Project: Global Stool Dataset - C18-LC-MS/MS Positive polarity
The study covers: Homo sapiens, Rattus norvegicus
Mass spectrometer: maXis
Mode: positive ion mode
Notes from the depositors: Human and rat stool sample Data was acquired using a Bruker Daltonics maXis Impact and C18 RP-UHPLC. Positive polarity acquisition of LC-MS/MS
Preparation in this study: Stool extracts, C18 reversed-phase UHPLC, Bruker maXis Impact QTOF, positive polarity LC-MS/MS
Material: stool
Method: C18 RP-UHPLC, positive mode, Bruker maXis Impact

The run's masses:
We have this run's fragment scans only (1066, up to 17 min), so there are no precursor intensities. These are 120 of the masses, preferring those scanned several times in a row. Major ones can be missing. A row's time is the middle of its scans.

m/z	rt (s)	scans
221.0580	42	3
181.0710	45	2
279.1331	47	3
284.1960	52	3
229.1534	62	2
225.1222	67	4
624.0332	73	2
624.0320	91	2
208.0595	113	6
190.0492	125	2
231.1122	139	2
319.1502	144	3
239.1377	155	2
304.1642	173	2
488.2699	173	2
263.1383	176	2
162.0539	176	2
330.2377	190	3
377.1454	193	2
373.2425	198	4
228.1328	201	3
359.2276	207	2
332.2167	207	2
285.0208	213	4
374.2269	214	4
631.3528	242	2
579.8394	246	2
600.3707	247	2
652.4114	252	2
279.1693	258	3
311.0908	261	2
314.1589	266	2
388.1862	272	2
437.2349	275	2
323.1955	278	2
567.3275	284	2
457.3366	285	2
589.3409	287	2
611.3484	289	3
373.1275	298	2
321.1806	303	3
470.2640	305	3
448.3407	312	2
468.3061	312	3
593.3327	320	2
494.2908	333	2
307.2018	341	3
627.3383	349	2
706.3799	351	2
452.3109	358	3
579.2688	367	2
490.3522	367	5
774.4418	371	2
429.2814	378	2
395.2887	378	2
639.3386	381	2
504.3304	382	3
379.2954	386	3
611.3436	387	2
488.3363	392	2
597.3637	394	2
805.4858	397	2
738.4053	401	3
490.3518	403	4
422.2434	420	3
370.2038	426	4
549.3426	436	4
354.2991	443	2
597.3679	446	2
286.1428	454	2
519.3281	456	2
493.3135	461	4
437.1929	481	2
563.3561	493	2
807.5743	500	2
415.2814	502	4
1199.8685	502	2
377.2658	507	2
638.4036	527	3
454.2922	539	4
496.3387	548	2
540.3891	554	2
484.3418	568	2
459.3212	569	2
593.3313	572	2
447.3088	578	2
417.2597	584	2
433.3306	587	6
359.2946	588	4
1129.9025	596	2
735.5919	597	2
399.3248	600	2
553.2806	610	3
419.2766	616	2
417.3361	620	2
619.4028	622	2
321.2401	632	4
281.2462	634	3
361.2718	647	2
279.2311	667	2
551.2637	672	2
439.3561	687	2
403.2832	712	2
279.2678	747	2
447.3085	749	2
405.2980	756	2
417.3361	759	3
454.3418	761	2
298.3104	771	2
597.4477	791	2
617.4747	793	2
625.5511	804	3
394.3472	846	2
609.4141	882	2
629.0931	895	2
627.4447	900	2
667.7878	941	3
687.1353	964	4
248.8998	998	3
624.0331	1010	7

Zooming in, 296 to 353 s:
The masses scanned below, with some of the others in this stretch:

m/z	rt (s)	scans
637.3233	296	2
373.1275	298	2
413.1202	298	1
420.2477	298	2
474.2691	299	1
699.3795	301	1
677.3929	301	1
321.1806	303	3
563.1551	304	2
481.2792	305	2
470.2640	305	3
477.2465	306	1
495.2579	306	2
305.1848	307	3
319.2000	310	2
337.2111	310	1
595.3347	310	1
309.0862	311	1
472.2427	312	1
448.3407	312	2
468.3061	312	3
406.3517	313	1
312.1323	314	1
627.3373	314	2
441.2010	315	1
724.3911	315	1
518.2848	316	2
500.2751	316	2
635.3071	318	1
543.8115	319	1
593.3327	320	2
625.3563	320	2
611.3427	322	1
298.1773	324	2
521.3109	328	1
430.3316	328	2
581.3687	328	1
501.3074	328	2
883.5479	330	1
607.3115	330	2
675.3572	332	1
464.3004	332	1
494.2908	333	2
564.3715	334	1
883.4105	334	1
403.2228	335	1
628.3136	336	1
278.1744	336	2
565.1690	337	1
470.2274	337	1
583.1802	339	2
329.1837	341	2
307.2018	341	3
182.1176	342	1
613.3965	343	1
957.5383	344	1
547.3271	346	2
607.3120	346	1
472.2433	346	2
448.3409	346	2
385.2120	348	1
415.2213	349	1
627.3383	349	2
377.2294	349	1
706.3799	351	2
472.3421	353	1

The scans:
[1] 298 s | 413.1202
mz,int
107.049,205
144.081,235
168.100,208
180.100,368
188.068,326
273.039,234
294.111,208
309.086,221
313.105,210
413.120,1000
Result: Composition C20H22NaO8+; not identified further. This ion alone may not settle the call.

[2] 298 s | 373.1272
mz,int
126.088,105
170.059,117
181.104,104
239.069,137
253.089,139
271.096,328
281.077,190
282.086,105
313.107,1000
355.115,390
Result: Best ion formula, uncertain: C20H21O7+.

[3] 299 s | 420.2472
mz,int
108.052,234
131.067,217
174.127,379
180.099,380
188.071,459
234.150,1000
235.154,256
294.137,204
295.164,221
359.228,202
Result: Best ion formula, uncertain: C22H34N3O5+. This scan alone may not settle the call.

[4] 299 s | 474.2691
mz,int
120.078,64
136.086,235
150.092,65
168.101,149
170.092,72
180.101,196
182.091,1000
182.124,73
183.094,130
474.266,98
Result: By mass alone: 170.092 C7H12N3O2+, 136.086 C7H10N3+. Formula: undetermined. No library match.

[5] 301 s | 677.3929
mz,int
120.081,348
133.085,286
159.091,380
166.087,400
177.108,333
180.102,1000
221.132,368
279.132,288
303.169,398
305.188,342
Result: By mass alone: 159.091 C10H11N2+, 133.085 C6H13O3+. Formula: undetermined. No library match.

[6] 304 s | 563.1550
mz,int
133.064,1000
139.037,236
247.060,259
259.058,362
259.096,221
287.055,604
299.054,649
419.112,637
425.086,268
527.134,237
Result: Likely formula C30H26O11 ([M+H]+, ion C30H27O11+). (p = 0.84). Class: Flavonoids.
Annotated peaks: 133.064 = C9H9O+; 259.058 = C14H11O5+; 287.055 = C15H11O6+; 299.054 = C16H11O6+; 425.086 = C22H17O9+

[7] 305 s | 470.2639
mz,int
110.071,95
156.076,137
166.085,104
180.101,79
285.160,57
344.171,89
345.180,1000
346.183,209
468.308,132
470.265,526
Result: By mass alone: 156.076 C6H10N3O2+, 110.071 C5H8N3+. Formula: undetermined. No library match.

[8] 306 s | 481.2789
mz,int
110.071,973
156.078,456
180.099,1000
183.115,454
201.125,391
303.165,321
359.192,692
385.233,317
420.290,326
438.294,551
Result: By mass alone: 110.071 C5H8N3+. Formula: undetermined. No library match.

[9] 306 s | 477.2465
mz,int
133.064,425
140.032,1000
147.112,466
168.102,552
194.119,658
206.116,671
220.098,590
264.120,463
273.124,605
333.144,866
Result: By mass alone: 147.112 C6H15N2O2+. Formula: undetermined. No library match.

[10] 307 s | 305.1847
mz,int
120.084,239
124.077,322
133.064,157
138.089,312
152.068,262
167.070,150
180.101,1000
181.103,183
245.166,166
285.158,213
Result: Best ion formula, uncertain: C17H25N2O3+. This scan alone may not settle the call.

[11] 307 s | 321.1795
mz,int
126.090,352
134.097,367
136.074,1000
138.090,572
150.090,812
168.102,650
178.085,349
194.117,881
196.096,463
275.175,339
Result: Best ion formula, uncertain: C17H25N2O4+. This scan alone may not settle the call. (p = 0.65).
Annotated peaks: 136.074 = C8H10NO+; 138.090 = C8H12NO+; 150.090 = C9H12NO+; 168.102 = C9H14NO2+; 178.085 = C10H12NO2+; 194.117 = C11H16NO2+; 196.096 = C10H14NO3+

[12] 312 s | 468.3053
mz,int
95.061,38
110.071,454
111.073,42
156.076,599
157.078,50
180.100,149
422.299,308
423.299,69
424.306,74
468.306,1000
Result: Likely formula C24H41N3O6 ([M+H]+, ion C24H42N3O6+). (p = 0.93).
Annotated peaks: 110.071 = C5H8N3+; 156.076 = C6H10N3O2+; 422.299 = C23H40N3O4+ (CH2O2 lost); 468.306 = C24H42N3O6+ (precursor)

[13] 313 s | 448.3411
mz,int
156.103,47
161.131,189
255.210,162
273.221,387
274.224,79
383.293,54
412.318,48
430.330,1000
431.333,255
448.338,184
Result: Composition C27H46NO4+; not identified further. (p = 1.00). Class: Steroids and steroid derivatives.
Annotated peaks: 161.131 = C12H17+; 255.210 = C19H27+; 383.293 = C26H39O2+; 412.318 = C27H42NO2+ (2 H2O lost); 430.330 = C27H44NO3+ (H2O lost); 448.338 = C27H46NO4+ (precursor)

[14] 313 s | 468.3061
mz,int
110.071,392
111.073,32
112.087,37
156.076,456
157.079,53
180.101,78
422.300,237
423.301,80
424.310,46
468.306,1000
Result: Likely formula C24H41N3O6 ([M+H]+, ion C24H42N3O6+). (p = 0.94).
Annotated peaks: 110.071 = C5H8N3+; 112.087 = C5H10N3+; 156.076 = C6H10N3O2+; 180.101 = C10H14NO2+; 422.300 = C23H40N3O4+ (CH2O2 lost); 468.306 = C24H42N3O6+ (precursor)

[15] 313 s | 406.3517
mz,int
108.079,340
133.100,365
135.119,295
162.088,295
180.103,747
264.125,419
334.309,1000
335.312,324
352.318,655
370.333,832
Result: Best ion formula, uncertain: C22H48NO5+.

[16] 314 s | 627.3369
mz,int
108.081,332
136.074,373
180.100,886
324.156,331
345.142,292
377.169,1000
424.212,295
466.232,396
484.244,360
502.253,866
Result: Best ion formula, uncertain: C33H47N4O8+. This scan alone may not settle the call. (p = 0.70).
Annotated peaks: 108.081 = C7H10N+; 136.074 = C6H8N4+•; 180.100 = C10H14NO2+; 345.142 = C18H21N2O5+; 377.169 = C19H25N2O6+; 466.232 = C26H32N3O5+; 484.244 = C28H36O7+•; 502.253 = C26H36N3O7+

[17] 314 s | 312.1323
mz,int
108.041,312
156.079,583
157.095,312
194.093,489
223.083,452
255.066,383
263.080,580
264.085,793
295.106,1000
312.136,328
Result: Formula: undetermined. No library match.

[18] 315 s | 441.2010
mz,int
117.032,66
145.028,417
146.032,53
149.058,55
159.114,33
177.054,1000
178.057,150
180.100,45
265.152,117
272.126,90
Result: Likely Diferuloyl putrescine, COc1cc(C=CC(=O)NCCCCNC(=O)C=Cc2ccc(O)c(OC)c2)ccc1O (C24H28N2O6, [M+H]+). (p = 0.81). Class: Cinnamic acids and derivatives.
Chance of each structure for C24H28N2O6 [M+H]+: 0.81 Diferuloyl putrescine, COc1cc(C=CC(=O)NCCCCNC(=O)C=Cc2ccc(O)c(OC)c2)ccc1O; 0.19 something else
Annotated peaks: 117.032 = C8H5O+; 145.028 = C9H5O2+; 149.058 = C9H9O2+ from *C=Cc1ccc(O)c(OC)c1; 177.054 = C10H9O3+ feruloyl acylium; 180.100 = C10H14NO2+; 272.126 = C16H18NO3+

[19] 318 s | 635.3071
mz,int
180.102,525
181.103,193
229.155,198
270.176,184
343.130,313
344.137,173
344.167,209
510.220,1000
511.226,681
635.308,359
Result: Formula: undetermined. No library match.

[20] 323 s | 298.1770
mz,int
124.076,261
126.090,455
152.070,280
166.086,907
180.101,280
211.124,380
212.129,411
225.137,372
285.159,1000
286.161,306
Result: By mass alone: 152.070 C8H10NO2+, 126.090 C7H12NO+, 124.076 C7H10NO+. Formula: undetermined. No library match.

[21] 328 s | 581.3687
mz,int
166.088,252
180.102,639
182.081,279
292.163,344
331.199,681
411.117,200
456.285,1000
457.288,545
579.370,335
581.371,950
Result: Formula: undetermined. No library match.

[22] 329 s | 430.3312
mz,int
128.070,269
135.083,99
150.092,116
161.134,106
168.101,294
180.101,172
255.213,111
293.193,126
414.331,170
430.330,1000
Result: Composition C27H44NO3+; not identified further.

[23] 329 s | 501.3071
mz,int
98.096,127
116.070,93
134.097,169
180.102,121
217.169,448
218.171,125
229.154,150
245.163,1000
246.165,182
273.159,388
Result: By mass alone: 116.070 C5H10NO2+, 98.096 C6H12N+. Formula: undetermined. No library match.

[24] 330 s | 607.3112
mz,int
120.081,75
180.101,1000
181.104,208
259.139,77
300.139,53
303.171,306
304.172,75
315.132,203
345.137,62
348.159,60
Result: Likely formula C33H42N4O7 ([M+H]+, ion C33H43N4O7+). This scan alone may not settle the call. (p = 0.83).
Annotated peaks: 120.081 = C8H10N+; 180.101 = C10H14NO2+; 259.139 = C10H19N4O4+; 303.171 = C20H21N3+•; 315.132 = C17H19N2O4+; 348.159 = C22H22NO3+

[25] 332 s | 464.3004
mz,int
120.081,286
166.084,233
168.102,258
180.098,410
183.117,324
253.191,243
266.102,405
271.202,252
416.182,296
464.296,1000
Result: Best ion formula, uncertain: C26H42NO6+.

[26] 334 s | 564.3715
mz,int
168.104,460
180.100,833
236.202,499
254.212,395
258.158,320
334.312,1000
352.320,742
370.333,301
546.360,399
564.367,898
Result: Losses from the precursor: H2O to 546.360. Formula: undetermined. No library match.

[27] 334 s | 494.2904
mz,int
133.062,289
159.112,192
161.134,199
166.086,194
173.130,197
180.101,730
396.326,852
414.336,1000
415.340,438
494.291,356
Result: Best ion formula, uncertain: C25H45NNaO5S+.

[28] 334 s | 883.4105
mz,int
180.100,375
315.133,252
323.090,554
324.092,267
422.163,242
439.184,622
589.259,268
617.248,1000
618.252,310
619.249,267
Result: Formula: undetermined. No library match.

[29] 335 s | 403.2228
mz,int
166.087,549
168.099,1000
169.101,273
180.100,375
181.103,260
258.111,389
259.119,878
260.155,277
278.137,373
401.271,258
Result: Best ion formula, uncertain: C22H31N2O5+. This scan alone may not settle the call.

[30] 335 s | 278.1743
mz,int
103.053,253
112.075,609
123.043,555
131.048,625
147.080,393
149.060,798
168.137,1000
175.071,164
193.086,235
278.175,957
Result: Likely formula C16H23NO3 ([M+H]+, ion C16H24NO3+). (p = 0.78).
Chance of each structure for C16H23NO3 [M+H]+: 0.44 O=C(CCCCc1ccc(O)c(O)c1)N1CCCCC1; 0.56 something else
Annotated peaks: 112.075 = C6H10NO+; 123.043 = C7H7O2+; 131.048 = C9H7O+; 147.080 = C10H11O+; 149.060 = C9H9O2+; 168.137 = C10H18NO+; 193.086 = C11H13O3+ (C5H11N lost); 278.175 = C16H24NO3+ (precursor)

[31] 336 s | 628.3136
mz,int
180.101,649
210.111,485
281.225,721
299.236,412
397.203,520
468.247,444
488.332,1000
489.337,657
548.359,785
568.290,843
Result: Losses from the precursor: C2H4O2 to 568.290. Formula: undetermined. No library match.

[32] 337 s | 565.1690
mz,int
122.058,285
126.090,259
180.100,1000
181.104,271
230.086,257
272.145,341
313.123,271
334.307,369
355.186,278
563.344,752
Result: Best ion formula, uncertain: C30H29O11+. This ion alone may not settle the call. Much of the strong signal is not assigned to this ion.

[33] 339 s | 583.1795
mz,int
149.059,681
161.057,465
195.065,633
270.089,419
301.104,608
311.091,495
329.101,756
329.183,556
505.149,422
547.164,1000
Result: Best ion formula, uncertain: C30H31O12+.

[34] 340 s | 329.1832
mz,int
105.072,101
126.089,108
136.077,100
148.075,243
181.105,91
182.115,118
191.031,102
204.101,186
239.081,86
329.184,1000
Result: By mass alone: 148.075 C9H10NO+. Formula: undetermined. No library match.

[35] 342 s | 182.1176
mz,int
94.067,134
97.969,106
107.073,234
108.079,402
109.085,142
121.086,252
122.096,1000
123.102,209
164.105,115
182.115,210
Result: Composition C10H16NO2+; not identified further. This scan alone may not settle the call.

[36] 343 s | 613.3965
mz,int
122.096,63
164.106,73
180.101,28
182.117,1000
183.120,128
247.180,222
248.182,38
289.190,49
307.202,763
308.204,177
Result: The ion at 307.202 would be the monomer if this is a proton-bound dimer. By mass alone: 164.106 C10H14NO+, 122.096 C8H12N+. Formula: undetermined. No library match.

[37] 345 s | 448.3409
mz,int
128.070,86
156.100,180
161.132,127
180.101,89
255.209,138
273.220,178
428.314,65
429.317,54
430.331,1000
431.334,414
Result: Composition C27H46NO4+; not identified further.

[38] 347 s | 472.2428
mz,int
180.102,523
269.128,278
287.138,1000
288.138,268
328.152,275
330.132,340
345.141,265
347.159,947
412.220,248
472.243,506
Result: Likely formula C25H33N3O6 ([M+H]+, ion C25H34N3O6+). This scan alone may not settle the call. (p = 0.85).
Annotated peaks: 180.102 = C10H14NO2+; 269.128 = C16H17N2O2+; 287.138 = C16H19N2O3+; 328.152 = C19H22NO4+; 330.132 = C18H20NO5+; 347.159 = C18H23N2O5+; 412.220 = C23H30N3O4+ (C2H4O2 lost); 472.243 = C25H34N3O6+ (precursor)

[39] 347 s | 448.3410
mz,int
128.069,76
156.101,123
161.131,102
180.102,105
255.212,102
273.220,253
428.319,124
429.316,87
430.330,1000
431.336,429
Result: Composition C27H46NO4+; not identified further. (p = 0.99). Class: Steroids and steroid derivatives.
Annotated peaks: 128.069 = C6H10NO2+; 156.101 = C8H14NO2+; 161.131 = C12H17+; 180.102 = C10H14NO2+; 273.220 = C19H29O+; 430.330 = C27H44NO3+ (H2O lost)

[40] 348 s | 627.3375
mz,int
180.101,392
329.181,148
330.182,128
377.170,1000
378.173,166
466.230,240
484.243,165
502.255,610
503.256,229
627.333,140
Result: Best ion formula, uncertain: C33H47N4O8+. This scan alone may not settle the call. (p = 0.66).
Annotated peaks: 180.101 = C10H14NO2+; 329.181 = C14H25N4O5+; 330.182 = C21H22N4+•; 377.170 = C19H25N2O6+; 466.230 = C26H32N3O5+; 484.243 = C26H34N3O6+; 502.255 = C31H36NO5+; 627.333 = C33H47N4O8+ (precursor)

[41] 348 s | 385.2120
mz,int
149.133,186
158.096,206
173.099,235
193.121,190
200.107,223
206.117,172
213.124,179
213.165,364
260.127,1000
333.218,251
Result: Best ion formula, uncertain: C22H29N2O4+.

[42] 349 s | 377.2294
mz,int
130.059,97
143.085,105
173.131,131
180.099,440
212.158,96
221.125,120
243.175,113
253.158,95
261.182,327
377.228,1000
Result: Best ion formula, uncertain: C20H34NaO5+.

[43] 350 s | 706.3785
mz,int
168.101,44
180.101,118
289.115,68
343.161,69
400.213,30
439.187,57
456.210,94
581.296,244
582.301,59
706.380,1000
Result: By mass alone: 168.101 C9H14NO2+. Formula: undetermined. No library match.

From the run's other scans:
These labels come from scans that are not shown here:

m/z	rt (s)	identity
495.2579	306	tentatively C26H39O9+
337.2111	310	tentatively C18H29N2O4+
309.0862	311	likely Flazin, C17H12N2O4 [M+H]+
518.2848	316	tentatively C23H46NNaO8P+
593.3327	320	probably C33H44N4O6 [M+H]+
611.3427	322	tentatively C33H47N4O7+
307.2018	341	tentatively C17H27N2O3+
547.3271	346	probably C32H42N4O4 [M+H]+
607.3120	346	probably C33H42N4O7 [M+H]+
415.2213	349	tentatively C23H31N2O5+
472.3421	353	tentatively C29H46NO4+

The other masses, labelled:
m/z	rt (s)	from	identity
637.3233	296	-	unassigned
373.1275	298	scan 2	tentatively C20H21O7+
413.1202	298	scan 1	probably C20H22NaO8+
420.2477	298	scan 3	tentatively C22H34N3O5+
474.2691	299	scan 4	unassigned
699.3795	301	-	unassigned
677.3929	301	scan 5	unassigned
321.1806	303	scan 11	tentatively C17H25N2O4+
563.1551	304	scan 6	probably C30H26O11 [M+H]+
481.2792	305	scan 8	unassigned
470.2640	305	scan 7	unassigned
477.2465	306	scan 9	unassigned
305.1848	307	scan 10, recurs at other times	tentatively C17H25N2O3+ (perhaps background, or a peak's tail)
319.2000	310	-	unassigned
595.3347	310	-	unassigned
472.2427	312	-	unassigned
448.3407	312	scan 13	C27H46NO4+
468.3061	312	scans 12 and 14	probably C24H41N3O6 [M+H]+
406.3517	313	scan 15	tentatively C22H48NO5+
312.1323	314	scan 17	unassigned
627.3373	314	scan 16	tentatively C33H47N4O8+
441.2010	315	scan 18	likely Diferuloyl putrescine, C24H28N2O6 [M+H]+
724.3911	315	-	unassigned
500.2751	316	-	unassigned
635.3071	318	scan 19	unassigned
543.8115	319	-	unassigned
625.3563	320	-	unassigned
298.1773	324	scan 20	unassigned
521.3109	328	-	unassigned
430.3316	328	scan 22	probably C27H44NO3+
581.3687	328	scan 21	unassigned
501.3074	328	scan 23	unassigned
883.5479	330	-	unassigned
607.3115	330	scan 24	probably C33H42N4O7 [M+H]+
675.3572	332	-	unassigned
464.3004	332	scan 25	tentatively C26H42NO6+
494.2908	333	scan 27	tentatively C25H45NNaO5S+
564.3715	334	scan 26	unassigned
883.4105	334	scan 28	unassigned
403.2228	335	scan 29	tentatively C22H31N2O5+
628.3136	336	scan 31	unassigned
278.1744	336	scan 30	probably C16H23NO3 [M+H]+
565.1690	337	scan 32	tentatively C30H29O11+ (the spectrum may be mixed)
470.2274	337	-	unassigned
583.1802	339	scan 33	tentatively C30H31O12+
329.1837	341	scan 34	unassigned
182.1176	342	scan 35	probably C10H16NO2+
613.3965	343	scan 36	unassigned
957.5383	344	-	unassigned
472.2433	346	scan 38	probably C25H33N3O6 [M+H]+
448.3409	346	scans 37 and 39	probably C27H46NO4+
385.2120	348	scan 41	tentatively C22H29N2O4+
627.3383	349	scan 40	tentatively C33H47N4O8+
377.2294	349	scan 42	tentatively C20H34NaO5+
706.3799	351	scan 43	unassigned